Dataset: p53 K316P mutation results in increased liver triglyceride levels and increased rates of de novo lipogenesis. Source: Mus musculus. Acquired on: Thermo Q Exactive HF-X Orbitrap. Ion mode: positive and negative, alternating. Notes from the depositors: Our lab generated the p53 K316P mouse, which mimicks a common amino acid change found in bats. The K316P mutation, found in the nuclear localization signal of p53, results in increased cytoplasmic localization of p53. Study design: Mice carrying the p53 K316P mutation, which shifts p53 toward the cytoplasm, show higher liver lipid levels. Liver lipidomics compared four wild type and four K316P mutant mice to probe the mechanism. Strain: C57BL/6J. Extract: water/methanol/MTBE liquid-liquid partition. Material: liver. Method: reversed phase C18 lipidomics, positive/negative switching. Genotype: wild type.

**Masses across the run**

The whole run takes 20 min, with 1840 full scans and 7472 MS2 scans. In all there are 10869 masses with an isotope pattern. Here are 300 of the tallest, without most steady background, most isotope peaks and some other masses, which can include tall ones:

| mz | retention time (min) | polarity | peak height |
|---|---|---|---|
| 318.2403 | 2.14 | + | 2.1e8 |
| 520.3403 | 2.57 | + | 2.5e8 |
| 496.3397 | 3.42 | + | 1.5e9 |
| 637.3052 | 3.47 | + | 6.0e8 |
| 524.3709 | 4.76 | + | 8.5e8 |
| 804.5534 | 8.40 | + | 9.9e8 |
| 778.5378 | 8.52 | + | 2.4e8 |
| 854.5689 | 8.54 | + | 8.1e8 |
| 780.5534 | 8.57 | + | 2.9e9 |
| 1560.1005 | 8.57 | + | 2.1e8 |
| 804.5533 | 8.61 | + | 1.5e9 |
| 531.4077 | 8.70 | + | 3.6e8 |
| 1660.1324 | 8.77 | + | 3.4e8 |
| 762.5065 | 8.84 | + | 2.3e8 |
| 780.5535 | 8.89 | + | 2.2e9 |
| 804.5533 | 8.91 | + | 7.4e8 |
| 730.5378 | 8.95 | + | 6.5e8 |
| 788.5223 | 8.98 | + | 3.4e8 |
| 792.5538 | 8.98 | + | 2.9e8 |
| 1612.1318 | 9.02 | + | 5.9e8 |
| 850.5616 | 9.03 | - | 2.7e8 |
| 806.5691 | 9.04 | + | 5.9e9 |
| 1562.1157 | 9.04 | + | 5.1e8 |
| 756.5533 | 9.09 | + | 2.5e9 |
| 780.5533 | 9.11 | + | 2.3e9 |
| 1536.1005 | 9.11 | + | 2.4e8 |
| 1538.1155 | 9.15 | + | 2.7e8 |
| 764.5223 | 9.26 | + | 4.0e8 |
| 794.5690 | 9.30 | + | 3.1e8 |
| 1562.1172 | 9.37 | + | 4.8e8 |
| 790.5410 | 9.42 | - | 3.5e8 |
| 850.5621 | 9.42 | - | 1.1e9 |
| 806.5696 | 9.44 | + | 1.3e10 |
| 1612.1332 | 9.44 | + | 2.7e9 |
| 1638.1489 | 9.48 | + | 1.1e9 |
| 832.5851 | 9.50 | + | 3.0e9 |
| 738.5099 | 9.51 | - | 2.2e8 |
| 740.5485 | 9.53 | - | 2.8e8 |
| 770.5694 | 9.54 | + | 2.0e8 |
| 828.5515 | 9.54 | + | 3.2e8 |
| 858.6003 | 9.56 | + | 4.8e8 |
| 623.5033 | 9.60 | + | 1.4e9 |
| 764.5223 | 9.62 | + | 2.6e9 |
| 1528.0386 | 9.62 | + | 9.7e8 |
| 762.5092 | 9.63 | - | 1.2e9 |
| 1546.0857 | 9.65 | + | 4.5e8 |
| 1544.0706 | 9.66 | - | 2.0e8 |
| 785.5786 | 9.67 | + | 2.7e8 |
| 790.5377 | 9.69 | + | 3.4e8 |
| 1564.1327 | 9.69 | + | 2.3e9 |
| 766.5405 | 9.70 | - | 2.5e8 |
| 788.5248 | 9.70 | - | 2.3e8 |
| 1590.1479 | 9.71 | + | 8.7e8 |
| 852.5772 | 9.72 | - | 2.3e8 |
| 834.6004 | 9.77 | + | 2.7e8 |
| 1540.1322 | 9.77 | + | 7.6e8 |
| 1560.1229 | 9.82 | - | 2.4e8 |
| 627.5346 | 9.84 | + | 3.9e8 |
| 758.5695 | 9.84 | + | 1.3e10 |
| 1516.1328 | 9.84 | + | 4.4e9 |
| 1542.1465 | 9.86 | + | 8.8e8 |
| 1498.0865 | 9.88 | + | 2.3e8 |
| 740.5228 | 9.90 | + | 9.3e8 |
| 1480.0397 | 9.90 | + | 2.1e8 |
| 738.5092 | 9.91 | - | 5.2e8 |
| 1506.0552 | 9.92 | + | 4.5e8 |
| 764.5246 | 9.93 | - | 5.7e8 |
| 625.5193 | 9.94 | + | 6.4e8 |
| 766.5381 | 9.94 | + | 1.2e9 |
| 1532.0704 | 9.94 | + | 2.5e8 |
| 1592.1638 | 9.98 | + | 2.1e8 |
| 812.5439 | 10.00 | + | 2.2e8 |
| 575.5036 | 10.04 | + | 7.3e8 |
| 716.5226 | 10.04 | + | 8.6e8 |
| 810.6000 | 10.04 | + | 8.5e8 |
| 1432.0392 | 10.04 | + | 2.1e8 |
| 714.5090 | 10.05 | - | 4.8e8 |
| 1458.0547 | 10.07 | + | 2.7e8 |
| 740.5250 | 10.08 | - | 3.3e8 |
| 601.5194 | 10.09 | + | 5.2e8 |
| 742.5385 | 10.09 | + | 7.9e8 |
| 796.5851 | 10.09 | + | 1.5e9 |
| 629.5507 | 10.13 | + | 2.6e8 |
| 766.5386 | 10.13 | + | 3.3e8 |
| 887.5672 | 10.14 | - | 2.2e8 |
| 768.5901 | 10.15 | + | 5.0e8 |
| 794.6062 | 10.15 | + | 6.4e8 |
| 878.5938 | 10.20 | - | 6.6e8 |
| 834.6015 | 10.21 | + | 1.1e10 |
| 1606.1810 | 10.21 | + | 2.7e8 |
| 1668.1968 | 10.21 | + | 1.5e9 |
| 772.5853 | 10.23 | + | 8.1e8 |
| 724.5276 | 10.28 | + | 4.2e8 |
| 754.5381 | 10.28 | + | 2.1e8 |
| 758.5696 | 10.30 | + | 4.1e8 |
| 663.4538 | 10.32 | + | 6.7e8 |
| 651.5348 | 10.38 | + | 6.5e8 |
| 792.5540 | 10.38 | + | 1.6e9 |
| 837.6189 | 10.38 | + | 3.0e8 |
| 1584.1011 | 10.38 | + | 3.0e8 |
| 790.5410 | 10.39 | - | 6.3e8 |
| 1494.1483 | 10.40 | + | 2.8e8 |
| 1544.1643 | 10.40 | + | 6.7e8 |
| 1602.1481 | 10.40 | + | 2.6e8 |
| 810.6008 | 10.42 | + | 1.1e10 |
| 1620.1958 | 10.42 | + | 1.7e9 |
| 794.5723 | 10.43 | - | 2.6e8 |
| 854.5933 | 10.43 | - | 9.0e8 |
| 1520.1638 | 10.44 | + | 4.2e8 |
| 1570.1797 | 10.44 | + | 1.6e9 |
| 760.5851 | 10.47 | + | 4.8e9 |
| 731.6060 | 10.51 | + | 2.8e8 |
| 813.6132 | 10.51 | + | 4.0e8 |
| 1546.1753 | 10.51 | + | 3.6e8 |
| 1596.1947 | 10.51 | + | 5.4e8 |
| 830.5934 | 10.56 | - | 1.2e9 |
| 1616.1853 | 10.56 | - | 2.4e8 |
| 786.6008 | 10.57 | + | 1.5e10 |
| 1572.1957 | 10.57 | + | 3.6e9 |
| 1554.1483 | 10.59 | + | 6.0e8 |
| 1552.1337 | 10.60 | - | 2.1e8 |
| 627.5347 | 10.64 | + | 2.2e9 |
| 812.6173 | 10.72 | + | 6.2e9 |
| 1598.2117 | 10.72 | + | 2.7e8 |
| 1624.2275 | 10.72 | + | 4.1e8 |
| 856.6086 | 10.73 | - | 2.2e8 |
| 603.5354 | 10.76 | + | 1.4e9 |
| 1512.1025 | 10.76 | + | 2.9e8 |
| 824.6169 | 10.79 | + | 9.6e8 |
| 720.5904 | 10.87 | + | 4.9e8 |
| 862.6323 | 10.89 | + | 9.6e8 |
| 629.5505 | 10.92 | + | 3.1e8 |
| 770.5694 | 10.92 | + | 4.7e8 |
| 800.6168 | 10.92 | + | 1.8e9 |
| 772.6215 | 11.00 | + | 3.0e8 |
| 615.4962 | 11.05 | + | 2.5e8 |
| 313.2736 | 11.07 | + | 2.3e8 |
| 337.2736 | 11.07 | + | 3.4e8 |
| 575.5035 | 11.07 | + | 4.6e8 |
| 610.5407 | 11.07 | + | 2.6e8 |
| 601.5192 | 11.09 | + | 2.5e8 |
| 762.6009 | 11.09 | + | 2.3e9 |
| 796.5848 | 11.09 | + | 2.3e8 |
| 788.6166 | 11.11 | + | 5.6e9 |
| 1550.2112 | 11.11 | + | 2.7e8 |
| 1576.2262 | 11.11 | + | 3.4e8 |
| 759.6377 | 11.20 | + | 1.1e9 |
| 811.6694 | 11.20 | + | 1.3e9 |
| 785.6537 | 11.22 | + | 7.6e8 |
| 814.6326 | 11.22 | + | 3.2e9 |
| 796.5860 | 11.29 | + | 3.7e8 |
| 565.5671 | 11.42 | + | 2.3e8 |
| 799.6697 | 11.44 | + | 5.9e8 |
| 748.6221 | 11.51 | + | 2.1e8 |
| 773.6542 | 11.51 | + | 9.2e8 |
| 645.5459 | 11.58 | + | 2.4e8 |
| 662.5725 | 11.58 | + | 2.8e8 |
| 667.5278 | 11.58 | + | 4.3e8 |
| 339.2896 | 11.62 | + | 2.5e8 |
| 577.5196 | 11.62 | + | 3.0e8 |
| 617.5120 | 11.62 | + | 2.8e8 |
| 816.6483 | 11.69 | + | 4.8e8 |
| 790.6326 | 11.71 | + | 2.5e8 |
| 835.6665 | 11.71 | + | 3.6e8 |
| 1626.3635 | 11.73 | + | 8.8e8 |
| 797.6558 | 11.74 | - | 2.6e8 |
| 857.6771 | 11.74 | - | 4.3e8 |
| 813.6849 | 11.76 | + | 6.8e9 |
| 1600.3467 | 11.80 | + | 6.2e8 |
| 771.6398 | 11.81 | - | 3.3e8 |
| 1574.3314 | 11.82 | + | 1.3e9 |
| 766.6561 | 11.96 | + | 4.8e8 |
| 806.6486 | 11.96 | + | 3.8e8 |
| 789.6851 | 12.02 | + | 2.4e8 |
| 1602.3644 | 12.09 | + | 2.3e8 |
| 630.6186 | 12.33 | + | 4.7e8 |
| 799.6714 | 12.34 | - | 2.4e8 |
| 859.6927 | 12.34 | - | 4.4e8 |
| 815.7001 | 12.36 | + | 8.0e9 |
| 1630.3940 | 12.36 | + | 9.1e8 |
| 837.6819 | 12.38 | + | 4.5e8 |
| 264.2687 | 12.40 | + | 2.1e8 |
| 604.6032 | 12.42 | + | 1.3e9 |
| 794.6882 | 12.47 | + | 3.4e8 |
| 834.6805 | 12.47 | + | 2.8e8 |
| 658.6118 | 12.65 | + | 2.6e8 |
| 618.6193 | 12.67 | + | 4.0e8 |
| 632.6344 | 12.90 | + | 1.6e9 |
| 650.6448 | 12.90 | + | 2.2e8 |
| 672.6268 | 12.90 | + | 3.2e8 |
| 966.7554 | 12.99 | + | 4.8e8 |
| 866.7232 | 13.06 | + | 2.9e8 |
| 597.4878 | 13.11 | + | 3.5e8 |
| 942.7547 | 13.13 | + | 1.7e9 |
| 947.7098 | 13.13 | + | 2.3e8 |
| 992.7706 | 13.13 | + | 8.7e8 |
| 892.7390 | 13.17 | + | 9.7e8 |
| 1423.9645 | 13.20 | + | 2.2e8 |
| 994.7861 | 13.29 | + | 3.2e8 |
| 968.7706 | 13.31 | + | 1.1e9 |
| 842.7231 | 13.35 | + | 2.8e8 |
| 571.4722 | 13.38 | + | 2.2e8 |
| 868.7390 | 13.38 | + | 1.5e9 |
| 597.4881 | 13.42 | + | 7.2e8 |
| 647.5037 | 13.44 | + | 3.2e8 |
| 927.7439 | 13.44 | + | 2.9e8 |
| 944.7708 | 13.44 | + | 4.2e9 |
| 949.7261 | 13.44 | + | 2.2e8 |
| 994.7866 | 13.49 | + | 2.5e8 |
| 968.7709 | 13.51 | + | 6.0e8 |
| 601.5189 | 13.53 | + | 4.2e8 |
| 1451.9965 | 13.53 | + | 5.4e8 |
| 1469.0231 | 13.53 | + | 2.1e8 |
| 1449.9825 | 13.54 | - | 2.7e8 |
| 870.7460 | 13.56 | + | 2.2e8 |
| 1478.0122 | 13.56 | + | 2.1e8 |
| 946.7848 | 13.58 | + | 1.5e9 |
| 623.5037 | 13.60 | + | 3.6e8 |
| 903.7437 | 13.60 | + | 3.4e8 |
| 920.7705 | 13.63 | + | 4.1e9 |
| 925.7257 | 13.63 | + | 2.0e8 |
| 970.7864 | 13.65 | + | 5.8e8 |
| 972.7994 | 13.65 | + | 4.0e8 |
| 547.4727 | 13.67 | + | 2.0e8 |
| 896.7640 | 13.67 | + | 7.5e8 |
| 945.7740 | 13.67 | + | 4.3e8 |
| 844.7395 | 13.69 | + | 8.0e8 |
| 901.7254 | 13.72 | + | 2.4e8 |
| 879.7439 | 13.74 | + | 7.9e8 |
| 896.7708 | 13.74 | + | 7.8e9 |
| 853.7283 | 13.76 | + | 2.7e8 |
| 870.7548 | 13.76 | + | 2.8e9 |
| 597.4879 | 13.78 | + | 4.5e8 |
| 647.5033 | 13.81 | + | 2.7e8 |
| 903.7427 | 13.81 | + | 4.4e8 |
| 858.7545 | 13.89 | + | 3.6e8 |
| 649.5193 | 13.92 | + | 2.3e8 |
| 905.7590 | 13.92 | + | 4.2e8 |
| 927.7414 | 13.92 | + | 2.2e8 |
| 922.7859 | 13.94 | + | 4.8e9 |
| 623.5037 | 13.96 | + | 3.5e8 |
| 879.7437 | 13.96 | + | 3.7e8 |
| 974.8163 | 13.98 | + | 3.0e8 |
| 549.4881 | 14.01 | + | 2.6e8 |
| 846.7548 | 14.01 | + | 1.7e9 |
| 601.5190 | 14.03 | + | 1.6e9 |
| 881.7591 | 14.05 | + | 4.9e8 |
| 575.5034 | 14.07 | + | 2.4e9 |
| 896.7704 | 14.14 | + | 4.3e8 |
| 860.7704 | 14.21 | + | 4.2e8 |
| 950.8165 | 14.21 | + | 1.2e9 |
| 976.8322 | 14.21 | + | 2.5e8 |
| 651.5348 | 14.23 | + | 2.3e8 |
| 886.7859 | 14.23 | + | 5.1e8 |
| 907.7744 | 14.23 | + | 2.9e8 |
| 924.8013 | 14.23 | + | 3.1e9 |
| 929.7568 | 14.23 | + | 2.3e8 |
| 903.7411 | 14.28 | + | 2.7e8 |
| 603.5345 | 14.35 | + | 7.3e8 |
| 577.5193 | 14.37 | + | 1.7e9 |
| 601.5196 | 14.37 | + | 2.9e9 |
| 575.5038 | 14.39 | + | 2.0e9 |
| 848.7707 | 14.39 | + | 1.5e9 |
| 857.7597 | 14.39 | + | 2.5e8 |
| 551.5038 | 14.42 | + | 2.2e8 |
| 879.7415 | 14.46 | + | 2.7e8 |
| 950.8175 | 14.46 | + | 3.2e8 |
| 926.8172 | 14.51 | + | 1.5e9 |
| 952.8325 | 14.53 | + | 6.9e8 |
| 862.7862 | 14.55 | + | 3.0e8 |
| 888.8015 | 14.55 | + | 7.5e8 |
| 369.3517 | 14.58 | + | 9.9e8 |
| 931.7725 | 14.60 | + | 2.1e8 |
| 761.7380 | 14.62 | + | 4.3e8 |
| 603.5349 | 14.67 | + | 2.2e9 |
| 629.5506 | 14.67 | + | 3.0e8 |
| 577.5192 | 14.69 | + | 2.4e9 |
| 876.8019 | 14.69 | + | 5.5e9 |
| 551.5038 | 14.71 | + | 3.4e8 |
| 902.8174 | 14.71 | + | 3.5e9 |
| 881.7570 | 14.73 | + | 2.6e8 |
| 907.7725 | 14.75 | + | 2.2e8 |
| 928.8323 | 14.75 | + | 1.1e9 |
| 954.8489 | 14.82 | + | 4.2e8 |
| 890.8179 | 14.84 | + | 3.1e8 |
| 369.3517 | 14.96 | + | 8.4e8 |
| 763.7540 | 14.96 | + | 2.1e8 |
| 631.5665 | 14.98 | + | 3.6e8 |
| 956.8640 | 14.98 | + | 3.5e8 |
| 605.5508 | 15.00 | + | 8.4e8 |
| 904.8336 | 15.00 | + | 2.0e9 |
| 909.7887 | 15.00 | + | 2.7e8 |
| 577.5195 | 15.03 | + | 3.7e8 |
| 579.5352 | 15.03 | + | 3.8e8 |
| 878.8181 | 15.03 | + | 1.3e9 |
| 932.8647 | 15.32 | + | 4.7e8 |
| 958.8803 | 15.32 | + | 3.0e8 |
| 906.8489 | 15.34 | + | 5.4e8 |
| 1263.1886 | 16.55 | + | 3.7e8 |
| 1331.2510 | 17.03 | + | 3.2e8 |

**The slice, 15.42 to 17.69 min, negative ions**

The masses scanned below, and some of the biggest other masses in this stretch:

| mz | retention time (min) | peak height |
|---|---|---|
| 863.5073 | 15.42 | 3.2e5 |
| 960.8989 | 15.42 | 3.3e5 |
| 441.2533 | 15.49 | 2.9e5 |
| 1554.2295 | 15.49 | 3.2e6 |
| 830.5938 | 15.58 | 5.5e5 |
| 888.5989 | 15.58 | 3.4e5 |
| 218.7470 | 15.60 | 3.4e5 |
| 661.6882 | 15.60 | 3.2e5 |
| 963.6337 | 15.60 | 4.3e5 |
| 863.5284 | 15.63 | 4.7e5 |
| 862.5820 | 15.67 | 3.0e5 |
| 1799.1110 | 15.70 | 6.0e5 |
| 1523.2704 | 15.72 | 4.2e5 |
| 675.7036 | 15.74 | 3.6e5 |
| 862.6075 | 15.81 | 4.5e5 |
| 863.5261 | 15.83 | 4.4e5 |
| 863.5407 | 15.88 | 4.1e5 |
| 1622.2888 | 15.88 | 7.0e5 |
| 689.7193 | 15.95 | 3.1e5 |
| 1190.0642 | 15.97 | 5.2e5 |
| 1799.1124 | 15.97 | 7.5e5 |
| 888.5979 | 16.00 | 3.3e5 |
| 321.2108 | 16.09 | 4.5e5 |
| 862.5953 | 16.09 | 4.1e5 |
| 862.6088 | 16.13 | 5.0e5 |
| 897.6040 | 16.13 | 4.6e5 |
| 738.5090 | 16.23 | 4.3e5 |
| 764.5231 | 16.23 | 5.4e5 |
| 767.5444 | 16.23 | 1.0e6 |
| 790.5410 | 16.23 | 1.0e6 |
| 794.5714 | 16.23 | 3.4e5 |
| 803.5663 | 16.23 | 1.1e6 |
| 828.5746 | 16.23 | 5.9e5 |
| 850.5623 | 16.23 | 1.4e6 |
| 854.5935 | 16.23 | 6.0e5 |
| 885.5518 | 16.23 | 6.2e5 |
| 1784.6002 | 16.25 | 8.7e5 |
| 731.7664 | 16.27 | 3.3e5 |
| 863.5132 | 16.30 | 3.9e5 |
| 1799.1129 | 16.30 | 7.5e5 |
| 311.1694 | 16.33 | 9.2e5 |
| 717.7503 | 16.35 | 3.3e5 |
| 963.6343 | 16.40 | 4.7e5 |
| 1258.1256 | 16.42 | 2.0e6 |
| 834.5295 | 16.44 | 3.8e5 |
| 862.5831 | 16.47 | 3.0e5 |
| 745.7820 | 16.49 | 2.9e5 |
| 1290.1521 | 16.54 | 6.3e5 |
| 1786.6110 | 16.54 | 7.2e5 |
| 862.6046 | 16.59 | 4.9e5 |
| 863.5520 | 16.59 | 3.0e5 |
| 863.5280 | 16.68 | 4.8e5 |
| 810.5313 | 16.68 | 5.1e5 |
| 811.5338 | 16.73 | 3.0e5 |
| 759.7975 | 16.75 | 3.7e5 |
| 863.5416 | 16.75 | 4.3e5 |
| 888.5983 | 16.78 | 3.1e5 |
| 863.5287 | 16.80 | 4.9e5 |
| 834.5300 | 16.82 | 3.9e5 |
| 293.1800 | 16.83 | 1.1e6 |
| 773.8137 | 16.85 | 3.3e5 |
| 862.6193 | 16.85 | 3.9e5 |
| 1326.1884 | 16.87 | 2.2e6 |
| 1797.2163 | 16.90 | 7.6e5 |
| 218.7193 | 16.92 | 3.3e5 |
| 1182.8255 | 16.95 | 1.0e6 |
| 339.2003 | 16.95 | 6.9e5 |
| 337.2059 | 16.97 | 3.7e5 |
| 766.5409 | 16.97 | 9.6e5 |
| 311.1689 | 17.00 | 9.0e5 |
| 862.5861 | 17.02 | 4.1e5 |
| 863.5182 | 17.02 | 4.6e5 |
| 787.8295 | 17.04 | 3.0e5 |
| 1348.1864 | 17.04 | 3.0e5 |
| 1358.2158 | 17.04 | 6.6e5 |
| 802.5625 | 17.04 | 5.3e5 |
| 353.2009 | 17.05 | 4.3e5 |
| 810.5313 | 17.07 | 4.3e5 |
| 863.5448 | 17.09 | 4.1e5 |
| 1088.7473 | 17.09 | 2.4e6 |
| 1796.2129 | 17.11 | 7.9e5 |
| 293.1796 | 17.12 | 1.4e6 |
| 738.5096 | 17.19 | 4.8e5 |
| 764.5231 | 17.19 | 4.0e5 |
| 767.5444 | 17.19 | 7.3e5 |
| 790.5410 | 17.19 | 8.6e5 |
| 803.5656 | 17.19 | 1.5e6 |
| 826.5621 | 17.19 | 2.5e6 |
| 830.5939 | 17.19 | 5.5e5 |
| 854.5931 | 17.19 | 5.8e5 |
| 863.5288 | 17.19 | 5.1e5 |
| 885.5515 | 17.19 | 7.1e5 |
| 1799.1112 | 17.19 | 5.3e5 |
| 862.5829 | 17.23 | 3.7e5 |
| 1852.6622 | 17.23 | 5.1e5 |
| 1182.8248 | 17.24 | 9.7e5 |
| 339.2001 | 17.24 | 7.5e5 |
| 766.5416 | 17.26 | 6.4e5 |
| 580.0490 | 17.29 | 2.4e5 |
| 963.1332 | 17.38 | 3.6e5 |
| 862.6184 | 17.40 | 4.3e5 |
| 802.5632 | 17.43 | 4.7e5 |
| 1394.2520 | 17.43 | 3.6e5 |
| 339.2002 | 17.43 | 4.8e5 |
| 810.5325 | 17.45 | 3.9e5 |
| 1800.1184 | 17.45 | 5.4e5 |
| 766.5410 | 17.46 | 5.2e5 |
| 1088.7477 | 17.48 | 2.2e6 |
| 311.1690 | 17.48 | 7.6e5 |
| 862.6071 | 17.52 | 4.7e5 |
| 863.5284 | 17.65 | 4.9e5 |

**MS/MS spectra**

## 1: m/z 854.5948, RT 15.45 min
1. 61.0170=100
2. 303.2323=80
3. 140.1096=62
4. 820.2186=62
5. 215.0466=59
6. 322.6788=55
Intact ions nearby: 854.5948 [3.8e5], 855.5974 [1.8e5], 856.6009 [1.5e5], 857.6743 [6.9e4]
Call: Tentative composition C47H85NO10P-. This scan alone may not settle the call.

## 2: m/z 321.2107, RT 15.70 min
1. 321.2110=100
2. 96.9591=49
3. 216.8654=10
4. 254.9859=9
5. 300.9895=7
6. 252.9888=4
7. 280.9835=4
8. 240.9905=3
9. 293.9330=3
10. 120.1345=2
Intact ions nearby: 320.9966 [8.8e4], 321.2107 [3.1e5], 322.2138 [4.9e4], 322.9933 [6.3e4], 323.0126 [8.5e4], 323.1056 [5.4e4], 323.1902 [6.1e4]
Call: C16H33O4S-; most likely C16H34O4S as [M-H]-. No structure assigned.

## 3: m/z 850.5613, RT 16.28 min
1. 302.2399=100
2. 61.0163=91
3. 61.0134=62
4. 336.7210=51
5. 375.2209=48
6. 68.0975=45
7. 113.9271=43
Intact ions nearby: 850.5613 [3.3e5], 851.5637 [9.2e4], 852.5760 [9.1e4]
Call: Tentative composition C47H81NO10P-.
Peak formulas, by exact mass: 375.2209 C25H29NO2-•

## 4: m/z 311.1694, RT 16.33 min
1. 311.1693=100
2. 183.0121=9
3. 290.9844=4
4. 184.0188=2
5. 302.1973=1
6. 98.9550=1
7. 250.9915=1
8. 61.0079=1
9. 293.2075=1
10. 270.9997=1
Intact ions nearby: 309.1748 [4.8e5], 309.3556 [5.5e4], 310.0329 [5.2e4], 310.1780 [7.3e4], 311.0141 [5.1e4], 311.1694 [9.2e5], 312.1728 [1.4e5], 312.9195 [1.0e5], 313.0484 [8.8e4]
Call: C17H27O3S-; most likely C17H28O3S as [M-H]-. No structure assigned. Likely class: Benzene and substituted derivatives.
Peak formulas, by exact mass: 311.1693 C17H27O3S- precursor; 183.0121 C8H7O3S-
Possible structures for C17H28O3S [M-H]- (probability): C11-LAS, CCCCCCC(CCCC)c1ccc(S(=O)(=O)O)cc1 (0.07); 4-undecan-2-ylbenzenesulfonic acid, CCCCCCCCCC(C)c1ccc(S(=O)(=O)O)cc1 (0.06); 4-undecan-3-ylbenzenesulfonic acid, CCCCCCCCC(CC)c1ccc(S(=O)(=O)O)cc1 (0.06); not listed (0.81)

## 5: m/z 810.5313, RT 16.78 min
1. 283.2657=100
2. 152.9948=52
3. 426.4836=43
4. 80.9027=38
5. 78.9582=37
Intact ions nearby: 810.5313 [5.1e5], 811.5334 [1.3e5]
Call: Tentative composition C44H77NO10P-. This scan alone may not settle the call.

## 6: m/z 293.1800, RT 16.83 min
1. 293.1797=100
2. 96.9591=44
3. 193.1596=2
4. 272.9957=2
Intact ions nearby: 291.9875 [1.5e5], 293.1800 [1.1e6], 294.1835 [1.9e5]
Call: C14H29O4S-; most likely C14H30O4S as [M-H]-. No structure assigned.

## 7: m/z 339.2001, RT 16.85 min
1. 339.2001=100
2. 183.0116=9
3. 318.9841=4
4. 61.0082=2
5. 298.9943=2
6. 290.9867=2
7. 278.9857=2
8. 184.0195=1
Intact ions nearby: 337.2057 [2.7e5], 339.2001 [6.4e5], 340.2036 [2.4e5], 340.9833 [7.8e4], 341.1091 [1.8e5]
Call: C19H31O3S-; most likely C19H32O3S as [M-H]-. No structure assigned.

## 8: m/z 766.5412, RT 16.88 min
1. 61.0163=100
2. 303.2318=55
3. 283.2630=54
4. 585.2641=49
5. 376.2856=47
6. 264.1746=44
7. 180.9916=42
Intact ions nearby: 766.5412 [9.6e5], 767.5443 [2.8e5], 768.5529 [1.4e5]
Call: Tentative composition C43H77NO8P-. This scan alone may not settle the call.
Peak formulas, by exact mass: 376.2856 C23H38NO3-; 264.1746 C12H27NO3P-; 180.9916 C4H6O6P-

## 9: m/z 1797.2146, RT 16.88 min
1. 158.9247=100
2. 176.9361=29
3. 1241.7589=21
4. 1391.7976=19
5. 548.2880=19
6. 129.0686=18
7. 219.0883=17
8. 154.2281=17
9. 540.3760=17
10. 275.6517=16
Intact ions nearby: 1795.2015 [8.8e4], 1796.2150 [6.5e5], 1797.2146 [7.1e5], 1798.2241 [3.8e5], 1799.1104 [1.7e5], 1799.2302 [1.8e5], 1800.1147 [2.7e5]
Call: Tentative composition C94H177N2O25P2-. The selected precursor is its M+1 isotope peak.

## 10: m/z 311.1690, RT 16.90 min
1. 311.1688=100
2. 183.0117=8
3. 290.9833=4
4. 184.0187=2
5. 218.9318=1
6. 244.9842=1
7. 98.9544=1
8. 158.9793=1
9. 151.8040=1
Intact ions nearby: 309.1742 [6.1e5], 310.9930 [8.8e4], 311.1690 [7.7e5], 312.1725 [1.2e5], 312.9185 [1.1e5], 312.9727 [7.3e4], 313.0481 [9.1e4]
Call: The ion is C17H27O3S-.

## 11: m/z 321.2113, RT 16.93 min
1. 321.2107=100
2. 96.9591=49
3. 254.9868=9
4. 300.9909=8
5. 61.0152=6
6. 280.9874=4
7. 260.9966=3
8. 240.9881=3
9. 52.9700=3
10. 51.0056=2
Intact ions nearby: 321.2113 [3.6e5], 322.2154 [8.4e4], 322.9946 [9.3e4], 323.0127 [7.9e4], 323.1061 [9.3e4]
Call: C16H33O4S-; most likely C16H34O4S as [M-H]-. No structure assigned.

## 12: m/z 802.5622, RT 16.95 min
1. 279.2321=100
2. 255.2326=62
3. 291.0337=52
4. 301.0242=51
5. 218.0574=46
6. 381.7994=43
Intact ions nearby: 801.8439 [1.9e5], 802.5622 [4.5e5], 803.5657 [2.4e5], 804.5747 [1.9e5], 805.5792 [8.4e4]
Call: Tentative composition C43H81NO10P-.

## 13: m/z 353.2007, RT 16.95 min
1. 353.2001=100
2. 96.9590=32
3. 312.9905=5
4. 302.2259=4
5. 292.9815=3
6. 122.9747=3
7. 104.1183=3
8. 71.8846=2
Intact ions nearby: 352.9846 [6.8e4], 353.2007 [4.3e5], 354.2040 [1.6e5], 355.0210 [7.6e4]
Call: Reads as copper adduct ion (CuC16H36NO3-).

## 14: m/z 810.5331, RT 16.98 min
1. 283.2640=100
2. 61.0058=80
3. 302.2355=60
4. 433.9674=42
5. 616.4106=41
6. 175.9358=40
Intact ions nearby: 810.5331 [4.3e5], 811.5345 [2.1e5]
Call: Tentative composition C44H77NO10P-. This scan alone may not settle the call.

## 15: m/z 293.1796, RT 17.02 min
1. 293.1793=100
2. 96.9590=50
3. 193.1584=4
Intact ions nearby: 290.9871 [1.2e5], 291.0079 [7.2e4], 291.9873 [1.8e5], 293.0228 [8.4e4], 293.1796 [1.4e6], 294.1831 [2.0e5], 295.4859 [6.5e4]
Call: C14H29O4S-; most likely C14H30O4S as [M-H]-. No structure assigned.

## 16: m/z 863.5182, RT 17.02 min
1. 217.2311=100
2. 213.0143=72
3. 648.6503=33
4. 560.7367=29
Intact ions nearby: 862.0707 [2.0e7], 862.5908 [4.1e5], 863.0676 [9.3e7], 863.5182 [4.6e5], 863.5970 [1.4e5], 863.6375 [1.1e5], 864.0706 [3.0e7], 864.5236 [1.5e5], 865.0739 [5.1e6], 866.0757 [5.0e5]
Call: Tentative composition C47H75O14-. This scan alone may not settle the call. Some main peaks are unassigned, so the spectrum may be mixed. The spectrum may be mixed.

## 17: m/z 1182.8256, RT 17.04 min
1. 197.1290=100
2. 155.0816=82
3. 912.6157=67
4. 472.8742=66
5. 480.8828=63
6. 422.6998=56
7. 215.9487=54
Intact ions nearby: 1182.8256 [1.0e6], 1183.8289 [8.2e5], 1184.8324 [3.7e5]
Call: Tentative composition C62H108N11O11-. This ion alone may not settle the call.
Peak formulas, by exact mass: 912.6157 C44H82N9O11-; 197.1290 C8H15N5O-•; 155.0816 C5H9N5O-•

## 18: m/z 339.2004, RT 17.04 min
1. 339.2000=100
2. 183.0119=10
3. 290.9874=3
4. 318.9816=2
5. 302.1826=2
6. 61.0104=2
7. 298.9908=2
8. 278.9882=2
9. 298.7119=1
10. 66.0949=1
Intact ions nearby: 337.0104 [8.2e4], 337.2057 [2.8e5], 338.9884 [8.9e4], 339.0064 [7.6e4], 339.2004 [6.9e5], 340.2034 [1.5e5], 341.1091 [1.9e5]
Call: C19H31O3S-; most likely C19H32O3S as [M-H]-. No structure assigned.

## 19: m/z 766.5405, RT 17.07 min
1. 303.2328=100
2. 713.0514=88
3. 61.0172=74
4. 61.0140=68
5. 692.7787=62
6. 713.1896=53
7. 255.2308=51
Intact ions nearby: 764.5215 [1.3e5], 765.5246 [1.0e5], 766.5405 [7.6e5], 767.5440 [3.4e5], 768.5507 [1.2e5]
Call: Tentative composition C43H77NO8P-. Some main peaks are unassigned, so the spectrum may be mixed.

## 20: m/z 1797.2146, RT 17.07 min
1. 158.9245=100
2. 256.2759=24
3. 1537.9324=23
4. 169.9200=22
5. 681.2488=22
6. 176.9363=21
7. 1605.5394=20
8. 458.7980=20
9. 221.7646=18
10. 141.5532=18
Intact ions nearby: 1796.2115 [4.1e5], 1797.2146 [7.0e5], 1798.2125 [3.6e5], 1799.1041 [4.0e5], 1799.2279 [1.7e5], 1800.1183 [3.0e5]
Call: Tentative composition C94H177N2O25P2-. The selected precursor is its M+1 isotope peak.

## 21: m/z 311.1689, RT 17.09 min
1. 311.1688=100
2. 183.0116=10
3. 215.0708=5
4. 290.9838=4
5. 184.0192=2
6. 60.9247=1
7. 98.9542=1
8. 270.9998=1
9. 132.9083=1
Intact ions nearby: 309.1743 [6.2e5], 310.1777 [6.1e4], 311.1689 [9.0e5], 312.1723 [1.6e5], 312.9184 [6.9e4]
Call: C17H27O3S-; most likely C17H28O3S as [M-H]-. No structure assigned.

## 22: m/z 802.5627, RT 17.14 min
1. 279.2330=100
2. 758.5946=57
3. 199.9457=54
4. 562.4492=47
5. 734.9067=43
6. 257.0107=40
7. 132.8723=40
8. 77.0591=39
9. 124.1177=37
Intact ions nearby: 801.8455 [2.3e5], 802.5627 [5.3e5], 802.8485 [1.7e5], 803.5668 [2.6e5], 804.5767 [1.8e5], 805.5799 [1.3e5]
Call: Tentative composition C43H81NO10P-. This scan alone may not settle the call. Some main peaks are unassigned, so the spectrum may be mixed.

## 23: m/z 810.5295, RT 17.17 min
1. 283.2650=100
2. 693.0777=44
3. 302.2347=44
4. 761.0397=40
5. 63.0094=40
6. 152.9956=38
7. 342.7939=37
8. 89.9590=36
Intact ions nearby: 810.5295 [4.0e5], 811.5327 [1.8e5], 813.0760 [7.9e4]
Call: Tentative composition C44H77NO10P-. Likely class: Glycerophospholipids.
Peak formulas, by exact mass: 302.2347 C16H32NO4-; 283.2650 C18H35O2-; 152.9956 C3H6O5P-; 63.0094 CH3O3-

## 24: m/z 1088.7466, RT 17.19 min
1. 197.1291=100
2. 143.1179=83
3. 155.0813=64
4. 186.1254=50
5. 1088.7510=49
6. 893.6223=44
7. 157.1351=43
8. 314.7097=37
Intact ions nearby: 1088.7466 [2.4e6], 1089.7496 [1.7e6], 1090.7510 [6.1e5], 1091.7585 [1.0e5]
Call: Tentative composition C55H98N11O11-. This scan alone may not settle the call.
Peak formulas, by exact mass: 1088.7510 C55H98N11O11- precursor; 197.1291 C8H15N5O-•; 186.1254 C8H16N3O2-; 157.1351 C8H17N2O-
Possible structures for C55H99N11O11 [M-H]- (probability): CCC1NC(=O)CN(C)C(=O)C(C(C)C)N(C)C(=O)C(CC(C)C)N(C)C(=O)C(CC(C)C)N(C)C(=O)C(C)NC(=O)C(C)NC(=O)C(CC(C)C)N(C)C(=O)C(C(C)C)NC(=O)C(CC(C)C)N(C)C(=O)CN(C)C1=O (0.18); not listed (0.82)

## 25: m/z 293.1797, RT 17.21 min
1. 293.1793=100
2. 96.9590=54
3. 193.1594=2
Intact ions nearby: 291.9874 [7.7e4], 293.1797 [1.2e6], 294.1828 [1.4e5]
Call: C14H29O4S-; most likely C14H30O4S as [M-H]-. No structure assigned.

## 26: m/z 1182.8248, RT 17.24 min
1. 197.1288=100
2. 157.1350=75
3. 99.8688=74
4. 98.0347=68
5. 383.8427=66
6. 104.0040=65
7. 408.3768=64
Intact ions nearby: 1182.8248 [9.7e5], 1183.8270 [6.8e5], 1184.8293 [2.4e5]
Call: Tentative composition C62H108N11O11-. This ion alone may not settle the call.
Peak formulas, by exact mass: 408.3768 C30H48-•; 197.1288 C8H15N5O-•; 157.1350 C8H17N2O-

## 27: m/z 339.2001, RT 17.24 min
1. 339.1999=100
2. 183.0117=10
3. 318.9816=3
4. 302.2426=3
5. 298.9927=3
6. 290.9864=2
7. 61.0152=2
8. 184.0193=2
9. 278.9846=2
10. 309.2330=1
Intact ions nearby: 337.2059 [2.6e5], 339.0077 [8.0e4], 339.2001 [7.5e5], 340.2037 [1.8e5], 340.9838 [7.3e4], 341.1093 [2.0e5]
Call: C19H31O3S-; most likely C19H32O3S as [M-H]-. No structure assigned.

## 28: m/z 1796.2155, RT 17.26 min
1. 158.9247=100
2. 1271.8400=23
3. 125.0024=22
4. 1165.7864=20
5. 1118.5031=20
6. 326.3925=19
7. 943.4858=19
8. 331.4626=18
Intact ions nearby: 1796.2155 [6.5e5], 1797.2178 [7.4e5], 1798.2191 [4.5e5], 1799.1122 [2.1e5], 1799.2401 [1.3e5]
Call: C94H177N2O25P2-; most likely C94H178N2O25P2 as [M-H]-. No structure assigned. Some main peaks are unassigned, so the spectrum may be mixed.

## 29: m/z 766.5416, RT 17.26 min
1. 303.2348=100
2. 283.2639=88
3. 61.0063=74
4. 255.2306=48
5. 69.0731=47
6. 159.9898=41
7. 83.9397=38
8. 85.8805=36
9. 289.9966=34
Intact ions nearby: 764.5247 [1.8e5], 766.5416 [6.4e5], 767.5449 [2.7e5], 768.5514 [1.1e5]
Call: Probably PE 38:4, C43H78NO8P, as [M-H]-.

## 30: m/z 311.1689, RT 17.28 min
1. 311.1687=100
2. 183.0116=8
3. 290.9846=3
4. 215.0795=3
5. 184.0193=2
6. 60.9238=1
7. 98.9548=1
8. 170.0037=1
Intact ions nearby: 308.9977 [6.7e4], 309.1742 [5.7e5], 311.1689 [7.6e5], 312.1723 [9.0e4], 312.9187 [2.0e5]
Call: C17H27O3S-; most likely C17H28O3S as [M-H]-. No structure assigned.

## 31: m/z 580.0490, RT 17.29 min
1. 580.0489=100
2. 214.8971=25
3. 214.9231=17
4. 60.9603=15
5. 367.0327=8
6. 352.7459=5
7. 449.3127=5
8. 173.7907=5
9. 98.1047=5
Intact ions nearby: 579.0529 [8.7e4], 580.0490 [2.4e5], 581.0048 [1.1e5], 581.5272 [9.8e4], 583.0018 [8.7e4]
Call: Likely inorganic or metal-containing ion. This scan alone may not settle the call.

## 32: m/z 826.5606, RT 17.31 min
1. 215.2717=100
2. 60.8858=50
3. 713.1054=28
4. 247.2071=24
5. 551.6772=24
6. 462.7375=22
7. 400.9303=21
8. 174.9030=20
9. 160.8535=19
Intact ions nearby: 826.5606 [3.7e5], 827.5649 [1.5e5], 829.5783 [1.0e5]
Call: Tentative composition C45H81NO10P-. Some main peaks are unassigned, so the spectrum may be mixed.

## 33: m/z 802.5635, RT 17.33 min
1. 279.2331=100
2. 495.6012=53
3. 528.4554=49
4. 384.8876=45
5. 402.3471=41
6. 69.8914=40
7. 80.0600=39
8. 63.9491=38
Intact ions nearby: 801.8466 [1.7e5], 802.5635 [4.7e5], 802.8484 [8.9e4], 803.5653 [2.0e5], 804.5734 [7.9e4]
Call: Tentative composition C43H81NO10P-. This scan alone may not settle the call. Some main peaks are unassigned, so the spectrum may be mixed.

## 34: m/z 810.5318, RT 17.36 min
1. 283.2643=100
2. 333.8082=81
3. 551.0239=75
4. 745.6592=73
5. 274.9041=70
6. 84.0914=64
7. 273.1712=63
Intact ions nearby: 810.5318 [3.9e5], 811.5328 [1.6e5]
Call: Tentative composition C44H77NO10P-. This scan alone may not settle the call. Some main peaks are unassigned, so the spectrum may be mixed.

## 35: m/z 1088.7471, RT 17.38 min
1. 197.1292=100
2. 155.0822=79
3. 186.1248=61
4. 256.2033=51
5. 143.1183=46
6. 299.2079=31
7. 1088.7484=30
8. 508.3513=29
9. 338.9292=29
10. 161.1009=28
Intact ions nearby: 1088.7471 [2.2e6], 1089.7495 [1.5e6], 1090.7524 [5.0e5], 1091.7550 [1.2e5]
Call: Tentative composition C55H98N11O11-. This scan alone may not settle the call.
Peak formulas, by exact mass: 1088.7484 C55H98N11O11- precursor; 299.2079 C10H23N10O-; 256.2033 C13H26N3O2-; 197.1292 C8H15N5O-•; 186.1248 C8H16N3O2-
Possible structures for C55H99N11O11 [M-H]- (probability): CCC1NC(=O)CN(C)C(=O)C(C(C)C)N(C)C(=O)C(CC(C)C)N(C)C(=O)C(CC(C)C)N(C)C(=O)C(C)NC(=O)C(C)NC(=O)C(CC(C)C)N(C)C(=O)C(C(C)C)NC(=O)C(CC(C)C)N(C)C(=O)CN(C)C1=O (0.18); not listed (0.82)

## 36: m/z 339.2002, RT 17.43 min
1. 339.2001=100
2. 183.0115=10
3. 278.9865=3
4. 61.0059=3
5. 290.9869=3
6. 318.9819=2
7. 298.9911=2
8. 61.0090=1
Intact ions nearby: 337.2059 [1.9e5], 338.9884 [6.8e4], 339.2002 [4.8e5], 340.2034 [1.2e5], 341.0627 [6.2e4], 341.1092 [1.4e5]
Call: C19H31O3S-; most likely C19H32O3S as [M-H]-. No structure assigned.

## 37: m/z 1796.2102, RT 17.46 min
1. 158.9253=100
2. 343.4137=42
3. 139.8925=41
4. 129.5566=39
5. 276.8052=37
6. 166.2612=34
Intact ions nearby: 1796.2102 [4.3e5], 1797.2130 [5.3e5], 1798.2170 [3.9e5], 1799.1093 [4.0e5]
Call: Tentative composition C94H177N2O25P2-. Some main peaks are unassigned, so the spectrum may be mixed.

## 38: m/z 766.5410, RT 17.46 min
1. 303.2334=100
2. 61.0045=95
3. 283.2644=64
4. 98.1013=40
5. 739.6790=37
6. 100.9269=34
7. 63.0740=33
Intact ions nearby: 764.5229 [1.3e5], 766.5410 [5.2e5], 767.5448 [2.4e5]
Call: Tentative composition C43H77NO8P-. This scan alone may not settle the call. Some main peaks are unassigned, so the spectrum may be mixed.

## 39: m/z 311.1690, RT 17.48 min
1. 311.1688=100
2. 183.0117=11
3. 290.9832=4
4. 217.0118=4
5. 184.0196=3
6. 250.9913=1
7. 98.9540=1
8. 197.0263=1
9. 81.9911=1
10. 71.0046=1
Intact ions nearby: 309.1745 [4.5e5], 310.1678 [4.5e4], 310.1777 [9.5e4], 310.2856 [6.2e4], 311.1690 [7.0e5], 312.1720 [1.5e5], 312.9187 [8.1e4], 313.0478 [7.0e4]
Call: C17H27O3S-; most likely C17H28O3S as [M-H]-. No structure assigned.

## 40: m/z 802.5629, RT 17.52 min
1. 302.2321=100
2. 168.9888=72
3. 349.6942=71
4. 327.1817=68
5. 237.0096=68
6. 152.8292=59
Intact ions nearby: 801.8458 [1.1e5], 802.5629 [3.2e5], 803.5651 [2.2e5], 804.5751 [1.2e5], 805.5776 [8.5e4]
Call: Tentative composition C43H81NO10P-. This scan alone may not settle the call.

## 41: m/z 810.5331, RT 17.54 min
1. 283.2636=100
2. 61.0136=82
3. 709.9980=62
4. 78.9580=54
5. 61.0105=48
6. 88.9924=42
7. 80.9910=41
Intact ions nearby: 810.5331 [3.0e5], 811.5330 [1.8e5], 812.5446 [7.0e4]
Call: Tentative composition C44H77NO10P-. This scan alone may not settle the call. Some main peaks are unassigned, so the spectrum may be mixed.

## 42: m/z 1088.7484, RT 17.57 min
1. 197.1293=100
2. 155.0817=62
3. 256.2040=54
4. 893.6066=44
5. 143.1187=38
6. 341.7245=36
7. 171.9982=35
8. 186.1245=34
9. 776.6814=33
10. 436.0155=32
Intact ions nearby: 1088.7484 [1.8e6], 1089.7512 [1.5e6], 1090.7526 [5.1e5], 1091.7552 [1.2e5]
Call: Tentative composition C55H98N11O11-. This scan alone may not settle the call.
Peak formulas, by exact mass: 256.2040 C13H26N3O2-; 155.0817 C5H9N5O-•; 143.1187 C7H15N2O-
Possible structures for C55H99N11O11 [M-H]- (probability): CCC1NC(=O)CN(C)C(=O)C(C(C)C)N(C)C(=O)C(CC(C)C)N(C)C(=O)C(CC(C)C)N(C)C(=O)C(C)NC(=O)C(C)NC(=O)C(CC(C)C)N(C)C(=O)C(C(C)C)NC(=O)C(CC(C)C)N(C)C(=O)CN(C)C1=O (0.18); not listed (0.82)

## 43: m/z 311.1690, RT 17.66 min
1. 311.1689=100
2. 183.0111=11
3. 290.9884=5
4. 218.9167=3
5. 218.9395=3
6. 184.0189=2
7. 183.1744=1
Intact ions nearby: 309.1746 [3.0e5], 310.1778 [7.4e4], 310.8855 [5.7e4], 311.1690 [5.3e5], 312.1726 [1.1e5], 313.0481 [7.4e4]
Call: C17H27O3S-; most likely C17H28O3S as [M-H]-. No structure assigned.

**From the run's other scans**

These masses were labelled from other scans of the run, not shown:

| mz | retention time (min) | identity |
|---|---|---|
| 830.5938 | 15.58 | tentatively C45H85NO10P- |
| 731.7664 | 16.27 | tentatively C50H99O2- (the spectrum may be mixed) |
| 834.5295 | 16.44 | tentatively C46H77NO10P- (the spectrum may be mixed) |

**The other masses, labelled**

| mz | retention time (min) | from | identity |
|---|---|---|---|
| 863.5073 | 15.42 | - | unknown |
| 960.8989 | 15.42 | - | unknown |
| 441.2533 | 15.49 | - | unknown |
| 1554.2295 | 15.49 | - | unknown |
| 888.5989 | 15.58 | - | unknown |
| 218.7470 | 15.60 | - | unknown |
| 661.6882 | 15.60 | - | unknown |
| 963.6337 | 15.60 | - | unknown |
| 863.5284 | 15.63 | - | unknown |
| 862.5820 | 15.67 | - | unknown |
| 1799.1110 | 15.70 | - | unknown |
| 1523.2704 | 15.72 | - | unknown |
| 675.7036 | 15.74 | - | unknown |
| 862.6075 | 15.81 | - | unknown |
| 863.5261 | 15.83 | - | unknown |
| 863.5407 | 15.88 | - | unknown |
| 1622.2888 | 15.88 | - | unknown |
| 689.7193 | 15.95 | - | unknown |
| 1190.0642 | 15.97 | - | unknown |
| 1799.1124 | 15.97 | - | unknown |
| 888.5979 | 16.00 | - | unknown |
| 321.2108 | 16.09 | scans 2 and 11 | probably C16H34O4S [M-H]- |
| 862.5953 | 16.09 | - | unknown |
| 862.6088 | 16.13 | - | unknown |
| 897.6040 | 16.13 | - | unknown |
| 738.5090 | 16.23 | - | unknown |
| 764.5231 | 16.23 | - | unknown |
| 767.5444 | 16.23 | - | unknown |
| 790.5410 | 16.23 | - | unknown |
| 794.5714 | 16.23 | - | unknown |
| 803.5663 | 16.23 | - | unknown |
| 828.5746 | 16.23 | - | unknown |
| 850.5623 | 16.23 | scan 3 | tentatively C47H81NO10P- |
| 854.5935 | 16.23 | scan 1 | tentatively C47H85NO10P- |
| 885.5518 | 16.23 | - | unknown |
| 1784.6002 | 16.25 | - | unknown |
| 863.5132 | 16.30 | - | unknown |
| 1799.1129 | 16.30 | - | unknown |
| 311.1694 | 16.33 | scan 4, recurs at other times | probably C17H28O3S [M-H]- (perhaps background, or a peak's tail) |
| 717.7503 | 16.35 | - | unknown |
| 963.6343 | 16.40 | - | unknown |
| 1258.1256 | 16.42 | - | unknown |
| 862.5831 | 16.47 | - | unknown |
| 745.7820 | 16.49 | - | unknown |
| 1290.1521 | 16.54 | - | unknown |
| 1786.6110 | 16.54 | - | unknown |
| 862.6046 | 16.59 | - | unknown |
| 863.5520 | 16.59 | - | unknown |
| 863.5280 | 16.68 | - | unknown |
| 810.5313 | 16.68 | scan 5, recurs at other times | tentatively C44H77NO10P- (perhaps background, or a peak's tail) |
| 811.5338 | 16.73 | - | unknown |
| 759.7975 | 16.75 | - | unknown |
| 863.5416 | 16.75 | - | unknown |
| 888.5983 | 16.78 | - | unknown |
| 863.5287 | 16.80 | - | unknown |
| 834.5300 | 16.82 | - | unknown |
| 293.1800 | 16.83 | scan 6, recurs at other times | probably C14H30O4S [M-H]- (perhaps background, or a peak's tail) |
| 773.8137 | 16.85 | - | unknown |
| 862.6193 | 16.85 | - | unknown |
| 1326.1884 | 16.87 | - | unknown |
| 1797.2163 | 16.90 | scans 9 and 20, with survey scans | probably an isotope peak of 1796.2129 |
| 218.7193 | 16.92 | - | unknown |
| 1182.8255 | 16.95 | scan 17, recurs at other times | tentatively C62H108N11O11- (perhaps background, or a peak's tail) |
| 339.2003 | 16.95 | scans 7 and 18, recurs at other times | probably C19H32O3S [M-H]- (perhaps background, or a peak's tail) |
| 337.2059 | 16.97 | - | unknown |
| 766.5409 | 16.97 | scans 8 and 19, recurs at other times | tentatively C43H77NO8P- (perhaps background, or a peak's tail) |
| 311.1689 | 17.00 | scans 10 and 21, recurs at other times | probably C17H28O3S [M-H]- (perhaps background, or a peak's tail) |
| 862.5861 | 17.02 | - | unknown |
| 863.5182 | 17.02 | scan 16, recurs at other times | tentatively C47H75O14- (the spectrum may be mixed) (perhaps background, or a peak's tail) |
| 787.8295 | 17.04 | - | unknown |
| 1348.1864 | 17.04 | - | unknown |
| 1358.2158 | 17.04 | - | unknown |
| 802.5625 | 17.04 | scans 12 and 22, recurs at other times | tentatively C43H81NO10P- (perhaps background, or a peak's tail) |
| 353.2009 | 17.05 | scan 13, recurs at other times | probably a copper adduct ion (perhaps background, or a peak's tail) |
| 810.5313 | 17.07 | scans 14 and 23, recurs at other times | tentatively C44H77NO10P- (perhaps background, or a peak's tail) |
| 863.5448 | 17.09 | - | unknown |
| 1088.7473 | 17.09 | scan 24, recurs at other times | tentatively C55H98N11O11- (perhaps background, or a peak's tail) |
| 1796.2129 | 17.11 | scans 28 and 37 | probably C94H178N2O25P2 [M-H]- (the spectrum may be mixed) |
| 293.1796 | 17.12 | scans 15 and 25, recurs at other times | probably C14H30O4S [M-H]- (perhaps background, or a peak's tail) |
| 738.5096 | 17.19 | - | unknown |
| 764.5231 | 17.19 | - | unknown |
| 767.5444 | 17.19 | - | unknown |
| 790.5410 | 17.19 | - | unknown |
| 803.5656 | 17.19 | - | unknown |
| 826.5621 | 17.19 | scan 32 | tentatively C45H81NO10P- (the spectrum may be mixed) |
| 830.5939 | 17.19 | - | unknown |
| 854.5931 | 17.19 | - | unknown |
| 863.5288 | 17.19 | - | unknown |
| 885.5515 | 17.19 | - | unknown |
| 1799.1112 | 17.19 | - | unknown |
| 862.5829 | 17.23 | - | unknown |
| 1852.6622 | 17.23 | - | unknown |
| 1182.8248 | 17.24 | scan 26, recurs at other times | tentatively C62H108N11O11- (perhaps background, or a peak's tail) |
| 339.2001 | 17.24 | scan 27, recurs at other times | probably C19H32O3S [M-H]- (perhaps background, or a peak's tail) |
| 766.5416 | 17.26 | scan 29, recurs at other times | likely PE 38:4, C43H78NO8P [M-H]- (perhaps background, or a peak's tail) |
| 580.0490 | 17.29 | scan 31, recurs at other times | probably an inorganic or metal-containing ion (perhaps background, or a peak's tail) |
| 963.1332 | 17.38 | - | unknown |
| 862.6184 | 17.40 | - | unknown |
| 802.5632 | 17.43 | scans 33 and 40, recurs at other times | tentatively C43H81NO10P- (the spectrum may be mixed) (perhaps background, or a peak's tail) |
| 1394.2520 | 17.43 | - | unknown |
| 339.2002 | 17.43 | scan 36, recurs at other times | probably C19H32O3S [M-H]- (perhaps background, or a peak's tail) |
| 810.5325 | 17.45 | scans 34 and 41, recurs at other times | tentatively C44H77NO10P- (the spectrum may be mixed) (perhaps background, or a peak's tail) |
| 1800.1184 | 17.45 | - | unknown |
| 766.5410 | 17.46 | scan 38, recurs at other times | tentatively C43H77NO8P- (the spectrum may be mixed) (perhaps background, or a peak's tail) |
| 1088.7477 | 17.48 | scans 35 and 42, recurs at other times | tentatively C55H98N11O11- (perhaps background, or a peak's tail) |
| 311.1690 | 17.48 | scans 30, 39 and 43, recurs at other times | probably C17H28O3S [M-H]- (perhaps background, or a peak's tail) |
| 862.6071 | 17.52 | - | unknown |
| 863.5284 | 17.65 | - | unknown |